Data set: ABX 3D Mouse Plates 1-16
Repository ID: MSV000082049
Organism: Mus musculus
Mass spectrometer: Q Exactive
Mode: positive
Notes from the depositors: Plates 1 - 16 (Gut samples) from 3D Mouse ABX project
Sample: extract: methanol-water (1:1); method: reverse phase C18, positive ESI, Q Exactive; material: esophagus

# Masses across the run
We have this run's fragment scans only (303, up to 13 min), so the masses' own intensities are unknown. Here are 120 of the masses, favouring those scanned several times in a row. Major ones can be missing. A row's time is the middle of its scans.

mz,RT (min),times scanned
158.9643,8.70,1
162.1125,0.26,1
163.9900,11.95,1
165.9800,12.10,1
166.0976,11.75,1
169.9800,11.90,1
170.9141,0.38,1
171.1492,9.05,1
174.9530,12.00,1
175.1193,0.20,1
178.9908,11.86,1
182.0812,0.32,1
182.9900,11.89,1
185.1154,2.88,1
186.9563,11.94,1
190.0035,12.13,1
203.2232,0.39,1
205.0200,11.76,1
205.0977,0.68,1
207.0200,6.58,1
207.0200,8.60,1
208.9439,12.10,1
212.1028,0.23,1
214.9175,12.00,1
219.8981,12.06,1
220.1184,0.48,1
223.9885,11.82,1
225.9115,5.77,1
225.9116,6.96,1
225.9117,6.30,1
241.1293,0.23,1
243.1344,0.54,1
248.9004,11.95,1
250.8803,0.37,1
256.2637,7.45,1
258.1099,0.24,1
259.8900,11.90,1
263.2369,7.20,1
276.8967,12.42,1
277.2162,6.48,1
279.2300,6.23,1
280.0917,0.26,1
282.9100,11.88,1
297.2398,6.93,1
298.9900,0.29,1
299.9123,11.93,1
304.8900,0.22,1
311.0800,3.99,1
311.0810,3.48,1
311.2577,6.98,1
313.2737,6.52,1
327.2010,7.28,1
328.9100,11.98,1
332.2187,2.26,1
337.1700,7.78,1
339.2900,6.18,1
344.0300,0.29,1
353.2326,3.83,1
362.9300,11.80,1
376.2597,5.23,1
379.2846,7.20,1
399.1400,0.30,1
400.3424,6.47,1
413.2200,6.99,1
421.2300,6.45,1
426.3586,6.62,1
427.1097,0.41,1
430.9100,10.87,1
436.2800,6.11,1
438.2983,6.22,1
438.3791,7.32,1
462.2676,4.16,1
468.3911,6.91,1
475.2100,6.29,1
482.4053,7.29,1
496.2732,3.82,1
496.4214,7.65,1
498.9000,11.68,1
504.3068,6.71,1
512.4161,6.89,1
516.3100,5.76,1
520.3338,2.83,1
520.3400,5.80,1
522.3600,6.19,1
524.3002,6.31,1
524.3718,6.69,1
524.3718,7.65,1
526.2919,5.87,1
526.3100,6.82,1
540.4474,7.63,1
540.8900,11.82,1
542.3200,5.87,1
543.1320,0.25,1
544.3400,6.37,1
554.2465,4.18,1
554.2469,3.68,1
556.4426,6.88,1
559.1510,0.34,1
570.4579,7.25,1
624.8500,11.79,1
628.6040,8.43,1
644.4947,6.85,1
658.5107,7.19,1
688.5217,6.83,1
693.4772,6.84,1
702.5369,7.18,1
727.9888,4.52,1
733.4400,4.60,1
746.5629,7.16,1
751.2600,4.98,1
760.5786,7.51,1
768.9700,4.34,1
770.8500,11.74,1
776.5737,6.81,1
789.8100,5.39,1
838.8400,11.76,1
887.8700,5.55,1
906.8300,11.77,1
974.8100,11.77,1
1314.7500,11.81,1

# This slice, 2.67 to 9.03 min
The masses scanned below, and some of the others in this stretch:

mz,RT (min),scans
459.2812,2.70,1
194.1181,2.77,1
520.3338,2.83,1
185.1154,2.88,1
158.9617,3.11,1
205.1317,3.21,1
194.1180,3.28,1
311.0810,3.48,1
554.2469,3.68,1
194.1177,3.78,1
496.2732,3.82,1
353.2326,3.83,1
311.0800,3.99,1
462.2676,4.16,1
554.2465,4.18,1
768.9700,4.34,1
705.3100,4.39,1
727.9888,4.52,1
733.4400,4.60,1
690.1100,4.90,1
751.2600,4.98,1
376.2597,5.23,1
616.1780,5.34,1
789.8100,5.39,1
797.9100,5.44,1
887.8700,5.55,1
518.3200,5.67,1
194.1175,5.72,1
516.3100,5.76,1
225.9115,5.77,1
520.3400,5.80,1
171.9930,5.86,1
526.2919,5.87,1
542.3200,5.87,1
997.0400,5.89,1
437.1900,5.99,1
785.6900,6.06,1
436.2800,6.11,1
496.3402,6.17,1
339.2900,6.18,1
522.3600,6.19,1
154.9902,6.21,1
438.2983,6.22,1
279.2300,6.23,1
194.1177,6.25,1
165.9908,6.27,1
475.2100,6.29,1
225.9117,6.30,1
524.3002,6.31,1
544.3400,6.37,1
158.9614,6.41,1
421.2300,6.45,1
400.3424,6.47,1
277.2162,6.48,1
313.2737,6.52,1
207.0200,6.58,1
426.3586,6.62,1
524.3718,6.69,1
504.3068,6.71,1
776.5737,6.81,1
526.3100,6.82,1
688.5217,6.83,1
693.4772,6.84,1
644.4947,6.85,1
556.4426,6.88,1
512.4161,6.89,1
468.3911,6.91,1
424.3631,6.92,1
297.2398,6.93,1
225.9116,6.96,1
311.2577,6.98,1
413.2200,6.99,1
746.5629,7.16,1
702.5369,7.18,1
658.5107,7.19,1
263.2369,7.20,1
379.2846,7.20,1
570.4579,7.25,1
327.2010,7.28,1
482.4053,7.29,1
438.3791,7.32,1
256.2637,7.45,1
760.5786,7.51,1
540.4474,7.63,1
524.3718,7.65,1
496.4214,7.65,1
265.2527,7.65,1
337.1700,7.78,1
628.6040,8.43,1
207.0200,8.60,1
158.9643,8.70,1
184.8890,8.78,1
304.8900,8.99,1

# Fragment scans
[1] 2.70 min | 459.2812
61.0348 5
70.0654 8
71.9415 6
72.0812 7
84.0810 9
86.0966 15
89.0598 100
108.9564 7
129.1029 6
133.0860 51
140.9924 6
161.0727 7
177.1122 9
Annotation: The ion is C21H39N4O7+. A better scan would help confirm this.
Peaks:
177.1122 = C8H17O4+
140.9924 = C4HN2O4+
133.0860 = C6H13O3+
129.1029 = C6H13N2O+
89.0598 = C4H9O2+
86.0966 = C5H12N+
84.0810 = C5H10N+
72.0812 = C4H10N+
70.0654 = C4H8N+

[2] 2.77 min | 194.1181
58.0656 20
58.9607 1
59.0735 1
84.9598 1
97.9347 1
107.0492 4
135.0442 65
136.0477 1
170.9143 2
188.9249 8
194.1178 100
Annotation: [M]+ of C11H16NO2; best candidate, uncertain: (4-carboxyphenyl)methyl-trimethylazanium, C[N+](C)(C)Cc1ccc(C(=O)O)cc1.
Candidates for C11H16NO2 [M]+, with the chance of each:
(4-carboxyphenyl)methyl-trimethylazanium, C[N+](C)(C)Cc1ccc(C(=O)O)cc1 0.57
(3-carboxyphenyl)methyl-trimethylazanium, C[N+](C)(C)Cc1cccc(C(=O)O)c1 0.06
not listed 0.37
Peaks:
194.1178 = C11H16NO2+ (precursor)
135.0442 = C8H7O2+ (loss of C3H9N)
107.0492 = C7H7O+ (loss of C4H9NO)
58.0656 = C3H8N+

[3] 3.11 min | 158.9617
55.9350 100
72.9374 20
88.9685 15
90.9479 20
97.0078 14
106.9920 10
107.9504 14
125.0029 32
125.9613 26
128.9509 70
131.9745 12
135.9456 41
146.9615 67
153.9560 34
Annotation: Likely salt cluster ion.

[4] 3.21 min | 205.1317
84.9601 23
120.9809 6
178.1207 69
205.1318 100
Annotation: Best ion formula, uncertain: C10H18N2NaO+. A better scan would help confirm this.
Peaks:
205.1318 = C10H18N2NaO+ (precursor)
178.1207 = C9H17NNaO+ (loss of HCN)

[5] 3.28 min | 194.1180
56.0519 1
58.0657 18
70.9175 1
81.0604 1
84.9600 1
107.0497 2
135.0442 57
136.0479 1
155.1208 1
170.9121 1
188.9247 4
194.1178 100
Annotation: [M]+ of C11H16NO2; best candidate, uncertain: (4-carboxyphenyl)methyl-trimethylazanium, C[N+](C)(C)Cc1ccc(C(=O)O)cc1.
Candidates for C11H16NO2 [M]+, with the chance of each:
(4-carboxyphenyl)methyl-trimethylazanium, C[N+](C)(C)Cc1ccc(C(=O)O)cc1 0.57
(3-carboxyphenyl)methyl-trimethylazanium, C[N+](C)(C)Cc1cccc(C(=O)O)c1 0.06
not listed 0.37
Peaks:
194.1178 = C11H16NO2+ (precursor)
135.0442 = C8H7O2+ (loss of C3H9N)
107.0497 = C7H7O+ (loss of C4H9NO)
58.0657 = C3H8N+

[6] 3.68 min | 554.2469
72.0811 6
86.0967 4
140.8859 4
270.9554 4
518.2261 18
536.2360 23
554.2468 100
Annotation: Precursor loses H2O to 536.2360, 2 H2O to 518.2261. Low-mass fragments fit 86.0967 C5H12N+, 72.0811 C4H10N+. No formula scored well. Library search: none.

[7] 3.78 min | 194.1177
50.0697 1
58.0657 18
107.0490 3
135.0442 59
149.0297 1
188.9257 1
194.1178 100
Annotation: [M]+ of C11H16NO2; best candidate, uncertain: (4-carboxyphenyl)methyl-trimethylazanium, C[N+](C)(C)Cc1ccc(C(=O)O)cc1.
Candidates for C11H16NO2 [M]+, with the chance of each:
(4-carboxyphenyl)methyl-trimethylazanium, C[N+](C)(C)Cc1ccc(C(=O)O)cc1 0.58
(3-carboxyphenyl)methyl-trimethylazanium, C[N+](C)(C)Cc1cccc(C(=O)O)c1 0.06
not listed 0.36
Peaks:
194.1178 = C11H16NO2+ (precursor)
135.0442 = C8H7O2+ (loss of C3H9N)
107.0490 = C7H7O+ (loss of C4H9NO)
58.0657 = C3H8N+

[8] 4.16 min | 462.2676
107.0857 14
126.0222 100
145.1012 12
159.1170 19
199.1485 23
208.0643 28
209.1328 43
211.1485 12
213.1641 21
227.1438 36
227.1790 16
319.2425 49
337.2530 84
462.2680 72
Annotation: Best ion formula, uncertain: C26H40NO4S+.
Peaks:
462.2680 = C26H40NO4S+ (precursor)
337.2530 = C24H33O+
319.2425 = C24H31+
227.1790 = C17H23+
227.1438 = C16H19O+
213.1641 = C16H21+
211.1485 = C16H19+
209.1328 = C16H17+
208.0643 = C7H14NO4S+
199.1485 = C15H19+
159.1170 = C12H15+
145.1012 = C11H13+
126.0222 = C2H8NO3S+
107.0857 = C8H11+

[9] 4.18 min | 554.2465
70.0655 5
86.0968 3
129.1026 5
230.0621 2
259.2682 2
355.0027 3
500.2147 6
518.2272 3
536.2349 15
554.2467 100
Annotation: Precursor loses H2O to 536.2349, 2 H2O to 518.2272, 3 H2O to 500.2147. Low-mass fragments fit 129.1026 C6H13N2O+, 86.0968 C5H12N+, 70.0655 C4H8N+. Tentative formulas, best first: C30H34F2N3O5+, score 0.12. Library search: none.

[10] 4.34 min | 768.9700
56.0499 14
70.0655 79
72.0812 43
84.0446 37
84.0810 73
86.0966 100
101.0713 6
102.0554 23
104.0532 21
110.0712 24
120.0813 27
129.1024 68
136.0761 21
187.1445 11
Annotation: Low-mass fragments fit 136.0761 C8H10NO+, 120.0813 C8H10N+, 110.0712 C5H8N3+, 102.0554 C4H8NO2+, 101.0713 C4H9N2O+, 86.0966 C5H12N+, 84.0810 C5H10N+, 84.0446 C4H6NO+, 72.0812 C4H10N+, 70.0655 C4H8N+, 56.0499 C3H6N+. No formula scored well. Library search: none.

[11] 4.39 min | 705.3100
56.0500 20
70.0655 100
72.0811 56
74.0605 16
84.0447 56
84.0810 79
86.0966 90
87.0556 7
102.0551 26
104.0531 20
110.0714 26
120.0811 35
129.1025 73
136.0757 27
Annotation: Best ion formula, uncertain: C30H46N6NaO12+. Another ion of the same compound would help confirm this.
Peaks:
136.0757 = C8H10NO+
129.1025 = C6H13N2O+
120.0811 = C8H10N+
110.0714 = C5H8N3+
102.0551 = C4H8NO2+
87.0556 = C3H7N2O+
86.0966 = C5H12N+
84.0810 = C5H10N+
84.0447 = C4H6NO+
74.0605 = C3H8NO+
72.0811 = C4H10N+
70.0655 = C4H8N+
56.0500 = C3H6N+

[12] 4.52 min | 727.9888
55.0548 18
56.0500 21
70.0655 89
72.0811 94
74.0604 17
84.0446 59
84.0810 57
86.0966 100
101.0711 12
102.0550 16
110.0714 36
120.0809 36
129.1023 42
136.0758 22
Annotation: Low-mass fragments fit 120.0809 C8H10N+, 102.0550 C4H8NO2+, 101.0711 C4H9N2O+, 86.0966 C5H12N+, 84.0810 C5H10N+, 84.0446 C4H6NO+, 74.0604 C3H8NO+, 72.0811 C4H10N+, 70.0655 C4H8N+, 56.0500 C3H6N+, 55.0548 C4H7+. No formula scored well. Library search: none.

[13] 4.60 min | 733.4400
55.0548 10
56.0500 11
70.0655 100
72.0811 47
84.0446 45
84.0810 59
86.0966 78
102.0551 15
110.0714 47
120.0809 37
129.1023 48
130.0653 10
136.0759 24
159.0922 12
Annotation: Low-mass fragments fit 159.0922 C10H11N2+, 130.0653 C9H8N+, 120.0809 C8H10N+, 102.0551 C4H8NO2+, 86.0966 C5H12N+, 84.0810 C5H10N+, 84.0446 C4H6NO+, 72.0811 C4H10N+, 70.0655 C4H8N+, 56.0500 C3H6N+, 55.0548 C4H7+. No formula scored well. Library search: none.

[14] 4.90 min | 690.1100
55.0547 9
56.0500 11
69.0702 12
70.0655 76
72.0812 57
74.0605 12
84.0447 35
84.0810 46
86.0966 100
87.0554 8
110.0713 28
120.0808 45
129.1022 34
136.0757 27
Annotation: Low-mass fragments fit 120.0808 C8H10N+, 87.0554 C3H7N2O+, 86.0966 C5H12N+, 84.0810 C5H10N+, 84.0447 C4H6NO+, 74.0605 C3H8NO+, 72.0812 C4H10N+, 70.0655 C4H8N+, 69.0702 C5H9+, 56.0500 C3H6N+, 55.0547 C4H7+. No formula scored well. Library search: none.

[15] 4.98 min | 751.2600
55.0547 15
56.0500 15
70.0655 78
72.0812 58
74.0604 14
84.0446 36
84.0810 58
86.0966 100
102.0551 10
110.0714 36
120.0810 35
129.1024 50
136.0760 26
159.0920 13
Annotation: Tentative formulas, best first: C22H47N4O24+, score 0.90. Assuming C22H47N4O24+: assigned ions: 159.0920 C10H11N2+, 136.0760 C8H10NO+, 129.1024 C6H13N2O+, 120.0810 C8H10N+, 110.0714 C5H8N3+, 102.0551 C4H8NO2+, 86.0966 C5H12N+, 84.0810 C5H10N+, 84.0446 C4H6NO+, 74.0604 C3H8NO+, 72.0812 C4H10N+, 70.0655 C4H8N+, 56.0500 C3H6N+, 55.0547 C4H7+. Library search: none.

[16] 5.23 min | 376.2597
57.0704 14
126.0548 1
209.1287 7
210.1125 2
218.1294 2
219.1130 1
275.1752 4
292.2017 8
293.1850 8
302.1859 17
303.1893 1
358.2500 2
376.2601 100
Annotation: Likely CC(C)(C)C(=O)Nc1cc(NC(=O)C(C)(C)C)cc(NC(=O)C(C)(C)C)c1 (C21H33N3O3, [M+H]+).
Candidates for C21H33N3O3 [M+H]+, with the chance of each:
CC(C)(C)C(=O)Nc1cc(NC(=O)C(C)(C)C)cc(NC(=O)C(C)(C)C)c1 0.76
not listed 0.24
Peaks:
376.2601 = C21H34N3O3+ (precursor)
358.2500 = C21H32N3O2+ (loss of H2O)
302.1859 = C17H24N3O2+ (loss of C4H10O)
293.1850 = C16H25N2O3+ (loss of C5H9N)
292.2017 = C16H26N3O2+ (*Nc1cc(NC(=O)C(C)(C)C)cc(NC(=O)C(C)(C)C)c1)
275.1752 = C16H23N2O2+ (*c1cc(NC(=O)C(C)(C)C)cc(NC(=O)C(C)(C)C)c1)
218.1294 = C12H16N3O+
210.1125 = C11H16NO3+
209.1287 = C11H17N2O2+
126.0548 = C6H8NO2+
57.0704 = C4H9+ (*C(C)(C)C)

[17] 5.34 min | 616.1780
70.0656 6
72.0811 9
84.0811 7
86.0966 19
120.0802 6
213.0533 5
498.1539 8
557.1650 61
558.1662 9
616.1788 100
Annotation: Low-mass fragments fit 120.0802 C8H10N+, 86.0966 C5H12N+, 84.0811 C5H10N+, 72.0811 C4H10N+, 70.0656 C4H8N+. No formula scored well. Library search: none.

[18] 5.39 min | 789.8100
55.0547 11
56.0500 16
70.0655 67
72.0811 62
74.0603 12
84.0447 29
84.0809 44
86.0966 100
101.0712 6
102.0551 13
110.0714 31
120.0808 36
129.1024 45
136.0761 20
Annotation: Low-mass fragments fit 136.0761 C8H10NO+, 120.0808 C8H10N+, 102.0551 C4H8NO2+, 101.0712 C4H9N2O+, 86.0966 C5H12N+, 84.0809 C5H10N+, 84.0447 C4H6NO+, 74.0603 C3H8NO+, 72.0811 C4H10N+, 70.0655 C4H8N+, 56.0500 C3H6N+, 55.0547 C4H7+. No formula scored well. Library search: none.

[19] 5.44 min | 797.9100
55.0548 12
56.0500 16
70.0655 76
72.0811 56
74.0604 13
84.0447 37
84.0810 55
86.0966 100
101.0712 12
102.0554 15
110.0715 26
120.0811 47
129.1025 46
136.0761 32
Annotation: Low-mass fragments fit 136.0761 C8H10NO+, 120.0811 C8H10N+, 102.0554 C4H8NO2+, 101.0712 C4H9N2O+, 86.0966 C5H12N+, 84.0810 C5H10N+, 84.0447 C4H6NO+, 74.0604 C3H8NO+, 72.0811 C4H10N+, 70.0655 C4H8N+, 56.0500 C3H6N+, 55.0548 C4H7+. No formula scored well. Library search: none.

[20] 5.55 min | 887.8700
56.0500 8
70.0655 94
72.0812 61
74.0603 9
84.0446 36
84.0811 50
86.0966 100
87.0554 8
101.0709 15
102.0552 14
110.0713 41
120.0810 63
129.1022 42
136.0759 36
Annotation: Low-mass fragments fit 120.0810 C8H10N+, 110.0713 C5H8N3+, 102.0552 C4H8NO2+, 101.0709 C4H9N2O+, 87.0554 C3H7N2O+, 86.0966 C5H12N+, 84.0811 C5H10N+, 84.0446 C4H6NO+, 74.0603 C3H8NO+, 72.0812 C4H10N+, 70.0655 C4H8N+, 56.0500 C3H6N+. No formula scored well. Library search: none.

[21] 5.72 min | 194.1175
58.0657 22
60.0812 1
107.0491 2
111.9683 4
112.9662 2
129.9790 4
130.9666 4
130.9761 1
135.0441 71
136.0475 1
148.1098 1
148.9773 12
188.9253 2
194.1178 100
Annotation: The ion is C11H16NO2+. A better scan would help confirm this.
Candidates for C11H16NO2 [M]+, with the chance of each:
(4-carboxyphenyl)methyl-trimethylazanium, C[N+](C)(C)Cc1ccc(C(=O)O)cc1 0.47
not listed 0.53
Peaks:
194.1178 = C11H16NO2+ (precursor)
135.0441 = C8H7O2+ (loss of C3H9N)
58.0657 = C3H8N+

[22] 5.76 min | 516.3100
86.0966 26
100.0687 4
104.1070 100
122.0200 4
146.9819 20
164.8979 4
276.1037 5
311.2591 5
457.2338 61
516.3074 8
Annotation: Low-mass fragments fit 104.1070 C5H14NO+, 86.0966 C5H12N+. No formula scored well. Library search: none.

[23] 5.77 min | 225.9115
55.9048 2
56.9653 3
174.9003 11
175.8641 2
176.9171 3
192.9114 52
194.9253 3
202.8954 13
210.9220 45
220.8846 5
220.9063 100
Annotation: Likely inorganic or metal-containing ion.

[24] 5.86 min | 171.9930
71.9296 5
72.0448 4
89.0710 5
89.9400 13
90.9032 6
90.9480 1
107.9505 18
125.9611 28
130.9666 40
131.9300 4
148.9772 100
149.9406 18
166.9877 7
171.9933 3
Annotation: Likely inorganic or metal-containing ion.

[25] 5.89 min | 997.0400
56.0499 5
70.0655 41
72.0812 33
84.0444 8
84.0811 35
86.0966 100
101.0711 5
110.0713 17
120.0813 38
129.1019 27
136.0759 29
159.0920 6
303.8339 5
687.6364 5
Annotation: Low-mass fragments fit 159.0920 C10H11N2+, 120.0813 C8H10N+, 110.0713 C5H8N3+, 101.0711 C4H9N2O+, 86.0966 C5H12N+, 84.0811 C5H10N+, 84.0444 C4H6NO+, 72.0812 C4H10N+, 70.0655 C4H8N+, 56.0499 C3H6N+. No formula scored well. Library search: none.

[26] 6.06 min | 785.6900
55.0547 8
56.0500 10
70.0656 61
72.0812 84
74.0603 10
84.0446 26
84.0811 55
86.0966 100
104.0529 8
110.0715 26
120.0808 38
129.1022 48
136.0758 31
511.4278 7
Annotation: Low-mass fragments fit 120.0808 C8H10N+, 86.0966 C5H12N+, 84.0811 C5H10N+, 84.0446 C4H6NO+, 74.0603 C3H8NO+, 72.0812 C4H10N+, 70.0656 C4H8N+, 56.0500 C3H6N+, 55.0547 C4H7+. No formula scored well. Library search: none.

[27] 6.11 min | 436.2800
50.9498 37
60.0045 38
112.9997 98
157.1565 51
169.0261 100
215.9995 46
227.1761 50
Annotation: Best ion formula, uncertain: C21H43NO6P+. A better scan would help confirm this.

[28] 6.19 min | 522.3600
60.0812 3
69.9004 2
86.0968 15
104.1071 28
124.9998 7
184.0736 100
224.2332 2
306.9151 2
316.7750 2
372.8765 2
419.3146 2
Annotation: Low-mass fragments fit 104.1071 C5H14NO+, 86.0968 C5H12N+. Tentative formulas, best first: C33H48NO4+, score 0.18. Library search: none.

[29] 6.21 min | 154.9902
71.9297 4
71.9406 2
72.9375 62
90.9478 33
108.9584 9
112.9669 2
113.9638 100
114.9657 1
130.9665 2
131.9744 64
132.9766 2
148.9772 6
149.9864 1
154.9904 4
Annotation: Likely inorganic or metal-containing ion.

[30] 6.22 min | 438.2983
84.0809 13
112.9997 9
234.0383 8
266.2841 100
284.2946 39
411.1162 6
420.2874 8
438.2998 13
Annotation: Likely the lipid LPE O-16:1 (C21H44NO6P, [M+H]+).
Peaks:
438.2998 = C21H45NO6P+ (precursor)
420.2874 = C21H43NO5P+ (loss of H2O)
284.2946 = C18H38NO+
266.2841 = C18H36N+
112.9997 = CH6O4P+
84.0809 = C5H10N+

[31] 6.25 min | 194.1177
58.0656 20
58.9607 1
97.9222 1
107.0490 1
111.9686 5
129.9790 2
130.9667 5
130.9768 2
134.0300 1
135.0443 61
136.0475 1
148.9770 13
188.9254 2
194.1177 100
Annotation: The ion is C11H16NO2+. A better scan would help confirm this.
Candidates for C11H16NO2 [M]+, with the chance of each:
(4-carboxyphenyl)methyl-trimethylazanium, C[N+](C)(C)Cc1ccc(C(=O)O)cc1 0.47
not listed 0.53
Peaks:
194.1177 = C11H16NO2+ (precursor)
135.0443 = C8H7O2+ (loss of C3H9N)
58.0656 = C3H8N+

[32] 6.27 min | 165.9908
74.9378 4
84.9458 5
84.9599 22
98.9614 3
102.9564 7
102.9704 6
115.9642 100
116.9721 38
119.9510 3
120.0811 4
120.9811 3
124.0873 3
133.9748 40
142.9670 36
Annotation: Likely inorganic or metal-containing ion.

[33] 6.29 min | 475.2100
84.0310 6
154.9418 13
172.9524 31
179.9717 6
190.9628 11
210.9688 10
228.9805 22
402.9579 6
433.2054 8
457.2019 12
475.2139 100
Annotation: Tentative formulas, best first: C24H36NaO6S+, score 0.37. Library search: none.

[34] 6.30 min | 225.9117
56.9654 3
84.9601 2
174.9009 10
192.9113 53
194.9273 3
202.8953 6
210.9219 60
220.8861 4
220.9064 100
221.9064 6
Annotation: Likely inorganic or metal-containing ion.

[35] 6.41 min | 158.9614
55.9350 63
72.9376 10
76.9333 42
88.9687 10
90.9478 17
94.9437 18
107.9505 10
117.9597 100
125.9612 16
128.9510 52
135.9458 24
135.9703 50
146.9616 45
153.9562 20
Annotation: Likely salt cluster ion.

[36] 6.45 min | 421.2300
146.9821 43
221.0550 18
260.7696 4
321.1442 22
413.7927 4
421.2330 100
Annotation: Likely Tri(butoxyethyl)phosphate, CCCCOCCOP(=O)(OCCOCCCC)OCCOCCCC (C18H39O7P, [M+Na]+). A better scan would help confirm this.
Candidates for C18H39O7P [M+Na]+, with the chance of each:
Tri(butoxyethyl)phosphate, CCCCOCCOP(=O)(OCCOCCCC)OCCOCCCC 0.72
tris[2-(2-methylpropoxy)ethyl] phosphate, CC(C)COCCOP(=O)(OCCOCC(C)C)OCCOCC(C)C 0.03
not listed 0.25
Peaks:
421.2330 = C18H39NaO7P+ (precursor)
321.1442 = C12H27NaO6P+
221.0550 = C6H15NaO5P+
146.9821 = C2H5NaO4P+

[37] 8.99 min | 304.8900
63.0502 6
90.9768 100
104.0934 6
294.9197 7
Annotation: Likely inorganic or metal-containing ion.

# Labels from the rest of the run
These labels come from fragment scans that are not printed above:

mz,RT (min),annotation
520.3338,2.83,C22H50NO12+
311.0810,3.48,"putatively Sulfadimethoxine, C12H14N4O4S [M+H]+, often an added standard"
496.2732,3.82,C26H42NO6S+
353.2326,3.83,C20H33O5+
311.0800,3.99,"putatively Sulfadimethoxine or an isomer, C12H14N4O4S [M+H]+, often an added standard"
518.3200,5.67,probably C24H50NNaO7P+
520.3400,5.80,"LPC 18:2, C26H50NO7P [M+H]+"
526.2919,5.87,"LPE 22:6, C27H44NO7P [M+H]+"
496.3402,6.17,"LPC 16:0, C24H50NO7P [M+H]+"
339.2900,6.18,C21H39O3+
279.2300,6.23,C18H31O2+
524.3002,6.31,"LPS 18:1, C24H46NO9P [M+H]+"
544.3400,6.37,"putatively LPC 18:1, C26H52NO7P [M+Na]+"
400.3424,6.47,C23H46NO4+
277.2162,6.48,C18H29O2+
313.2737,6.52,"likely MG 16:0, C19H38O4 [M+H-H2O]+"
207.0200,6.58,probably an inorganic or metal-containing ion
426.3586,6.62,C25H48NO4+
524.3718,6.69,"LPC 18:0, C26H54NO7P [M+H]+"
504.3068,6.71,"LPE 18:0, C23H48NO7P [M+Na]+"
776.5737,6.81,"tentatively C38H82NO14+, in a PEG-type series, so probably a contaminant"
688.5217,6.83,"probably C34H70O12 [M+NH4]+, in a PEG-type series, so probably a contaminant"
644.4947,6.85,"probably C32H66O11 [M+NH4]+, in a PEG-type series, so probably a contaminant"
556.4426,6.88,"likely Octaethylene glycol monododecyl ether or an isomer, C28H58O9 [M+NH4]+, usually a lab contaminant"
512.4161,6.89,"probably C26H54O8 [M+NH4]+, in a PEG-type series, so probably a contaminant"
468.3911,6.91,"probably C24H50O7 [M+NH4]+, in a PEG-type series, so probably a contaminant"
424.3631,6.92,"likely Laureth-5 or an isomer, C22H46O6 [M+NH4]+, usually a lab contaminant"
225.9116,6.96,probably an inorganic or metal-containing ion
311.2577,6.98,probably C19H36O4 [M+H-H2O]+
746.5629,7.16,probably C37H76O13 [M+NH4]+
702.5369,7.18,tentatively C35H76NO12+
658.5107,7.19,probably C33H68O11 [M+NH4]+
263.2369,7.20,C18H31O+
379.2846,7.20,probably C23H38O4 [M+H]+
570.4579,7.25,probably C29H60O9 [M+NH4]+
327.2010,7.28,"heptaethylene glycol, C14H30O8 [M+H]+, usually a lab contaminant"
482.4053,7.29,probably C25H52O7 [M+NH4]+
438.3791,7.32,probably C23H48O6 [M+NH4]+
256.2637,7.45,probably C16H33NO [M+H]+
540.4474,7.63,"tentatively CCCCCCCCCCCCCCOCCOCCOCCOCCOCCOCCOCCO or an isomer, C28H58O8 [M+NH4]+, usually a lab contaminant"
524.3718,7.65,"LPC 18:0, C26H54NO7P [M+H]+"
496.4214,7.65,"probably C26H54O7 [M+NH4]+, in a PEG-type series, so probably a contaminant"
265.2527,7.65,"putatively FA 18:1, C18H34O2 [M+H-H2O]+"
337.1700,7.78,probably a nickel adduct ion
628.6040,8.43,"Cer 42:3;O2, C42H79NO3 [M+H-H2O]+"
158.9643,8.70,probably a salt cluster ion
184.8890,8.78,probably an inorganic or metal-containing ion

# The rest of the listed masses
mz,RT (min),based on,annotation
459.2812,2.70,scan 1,probably C21H39N4O7+
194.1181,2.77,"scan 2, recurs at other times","tentatively (4-carboxyphenyl)methyl-trimethylazanium, C11H16NO2 [M]+, usually a lab contaminant (perhaps background, or a peak's tail)"
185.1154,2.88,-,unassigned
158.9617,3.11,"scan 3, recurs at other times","probably a salt cluster ion (perhaps background, or a peak's tail)"
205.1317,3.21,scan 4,tentatively C10H18N2NaO+
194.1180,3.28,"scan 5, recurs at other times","tentatively (4-carboxyphenyl)methyl-trimethylazanium, C11H16NO2 [M]+, usually a lab contaminant (perhaps background, or a peak's tail)"
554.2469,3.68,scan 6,unassigned
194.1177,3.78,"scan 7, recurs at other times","tentatively (4-carboxyphenyl)methyl-trimethylazanium, C11H16NO2 [M]+, usually a lab contaminant (perhaps background, or a peak's tail)"
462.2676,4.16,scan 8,tentatively C26H40NO4S+
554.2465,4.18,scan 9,unassigned
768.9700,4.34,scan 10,unassigned
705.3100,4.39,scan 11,tentatively C30H46N6NaO12+
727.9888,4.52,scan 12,unassigned
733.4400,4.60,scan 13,unassigned
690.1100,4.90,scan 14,unassigned
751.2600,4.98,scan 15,unassigned
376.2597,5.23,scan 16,"likely CC(C)(C)C(=O)Nc1cc(NC(=O)C(C)(C)C)cc(NC(=O)C(C)(C)C)c1, C21H33N3O3 [M+H]+, usually a lab contaminant"
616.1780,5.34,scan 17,unassigned
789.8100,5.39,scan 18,unassigned
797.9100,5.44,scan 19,unassigned
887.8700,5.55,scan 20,unassigned
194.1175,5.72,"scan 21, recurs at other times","probably C11H16NO2+ (perhaps background, or a peak's tail)"
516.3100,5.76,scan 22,unassigned
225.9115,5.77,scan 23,probably an inorganic or metal-containing ion
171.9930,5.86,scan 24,probably an inorganic or metal-containing ion
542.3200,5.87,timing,probably [M+Na]+ of the molecule that gives 520.3400 (LPC 18:2)
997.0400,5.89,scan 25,unassigned
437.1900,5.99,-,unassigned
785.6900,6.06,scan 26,unassigned
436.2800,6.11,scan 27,tentatively C21H43NO6P+
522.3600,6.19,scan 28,unassigned
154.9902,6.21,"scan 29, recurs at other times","probably an inorganic or metal-containing ion (perhaps background, or a peak's tail)"
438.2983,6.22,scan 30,"likely LPE O-16:1, C21H44NO6P [M+H]+"
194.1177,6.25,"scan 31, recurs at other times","probably C11H16NO2+ (perhaps background, or a peak's tail)"
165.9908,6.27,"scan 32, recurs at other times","probably an inorganic or metal-containing ion (perhaps background, or a peak's tail)"
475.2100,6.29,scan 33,unassigned
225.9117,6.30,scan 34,probably an inorganic or metal-containing ion
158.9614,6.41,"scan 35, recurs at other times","probably a salt cluster ion (perhaps background, or a peak's tail)"
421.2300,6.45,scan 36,"likely Tri(butoxyethyl)phosphate, C18H39O7P [M+Na]+, usually a lab contaminant"
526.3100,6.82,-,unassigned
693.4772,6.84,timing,"probably [M+Na]+ of the molecule that gives 688.5217 (C34H70O12), in a PEG-type series, so probably a contaminant"
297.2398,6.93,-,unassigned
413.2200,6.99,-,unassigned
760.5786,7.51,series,"probably a PEG-type polymer or detergent, in a series with steps of C2H4O"
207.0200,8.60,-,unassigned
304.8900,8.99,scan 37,probably an inorganic or metal-containing ion

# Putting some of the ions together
- At 5.80 min, 2 masses probably come from one molecule, LPC 18:2 (C26H50NO7P): 520.3400 [M+H]+ and 542.3200 [M+Na]+.
- At 6.83 min, 2 masses probably come from one molecule, C34H70O12, in a PEG-type series, so probably a contaminant: 688.5217 [M+NH4]+ and 693.4772 [M+Na]+.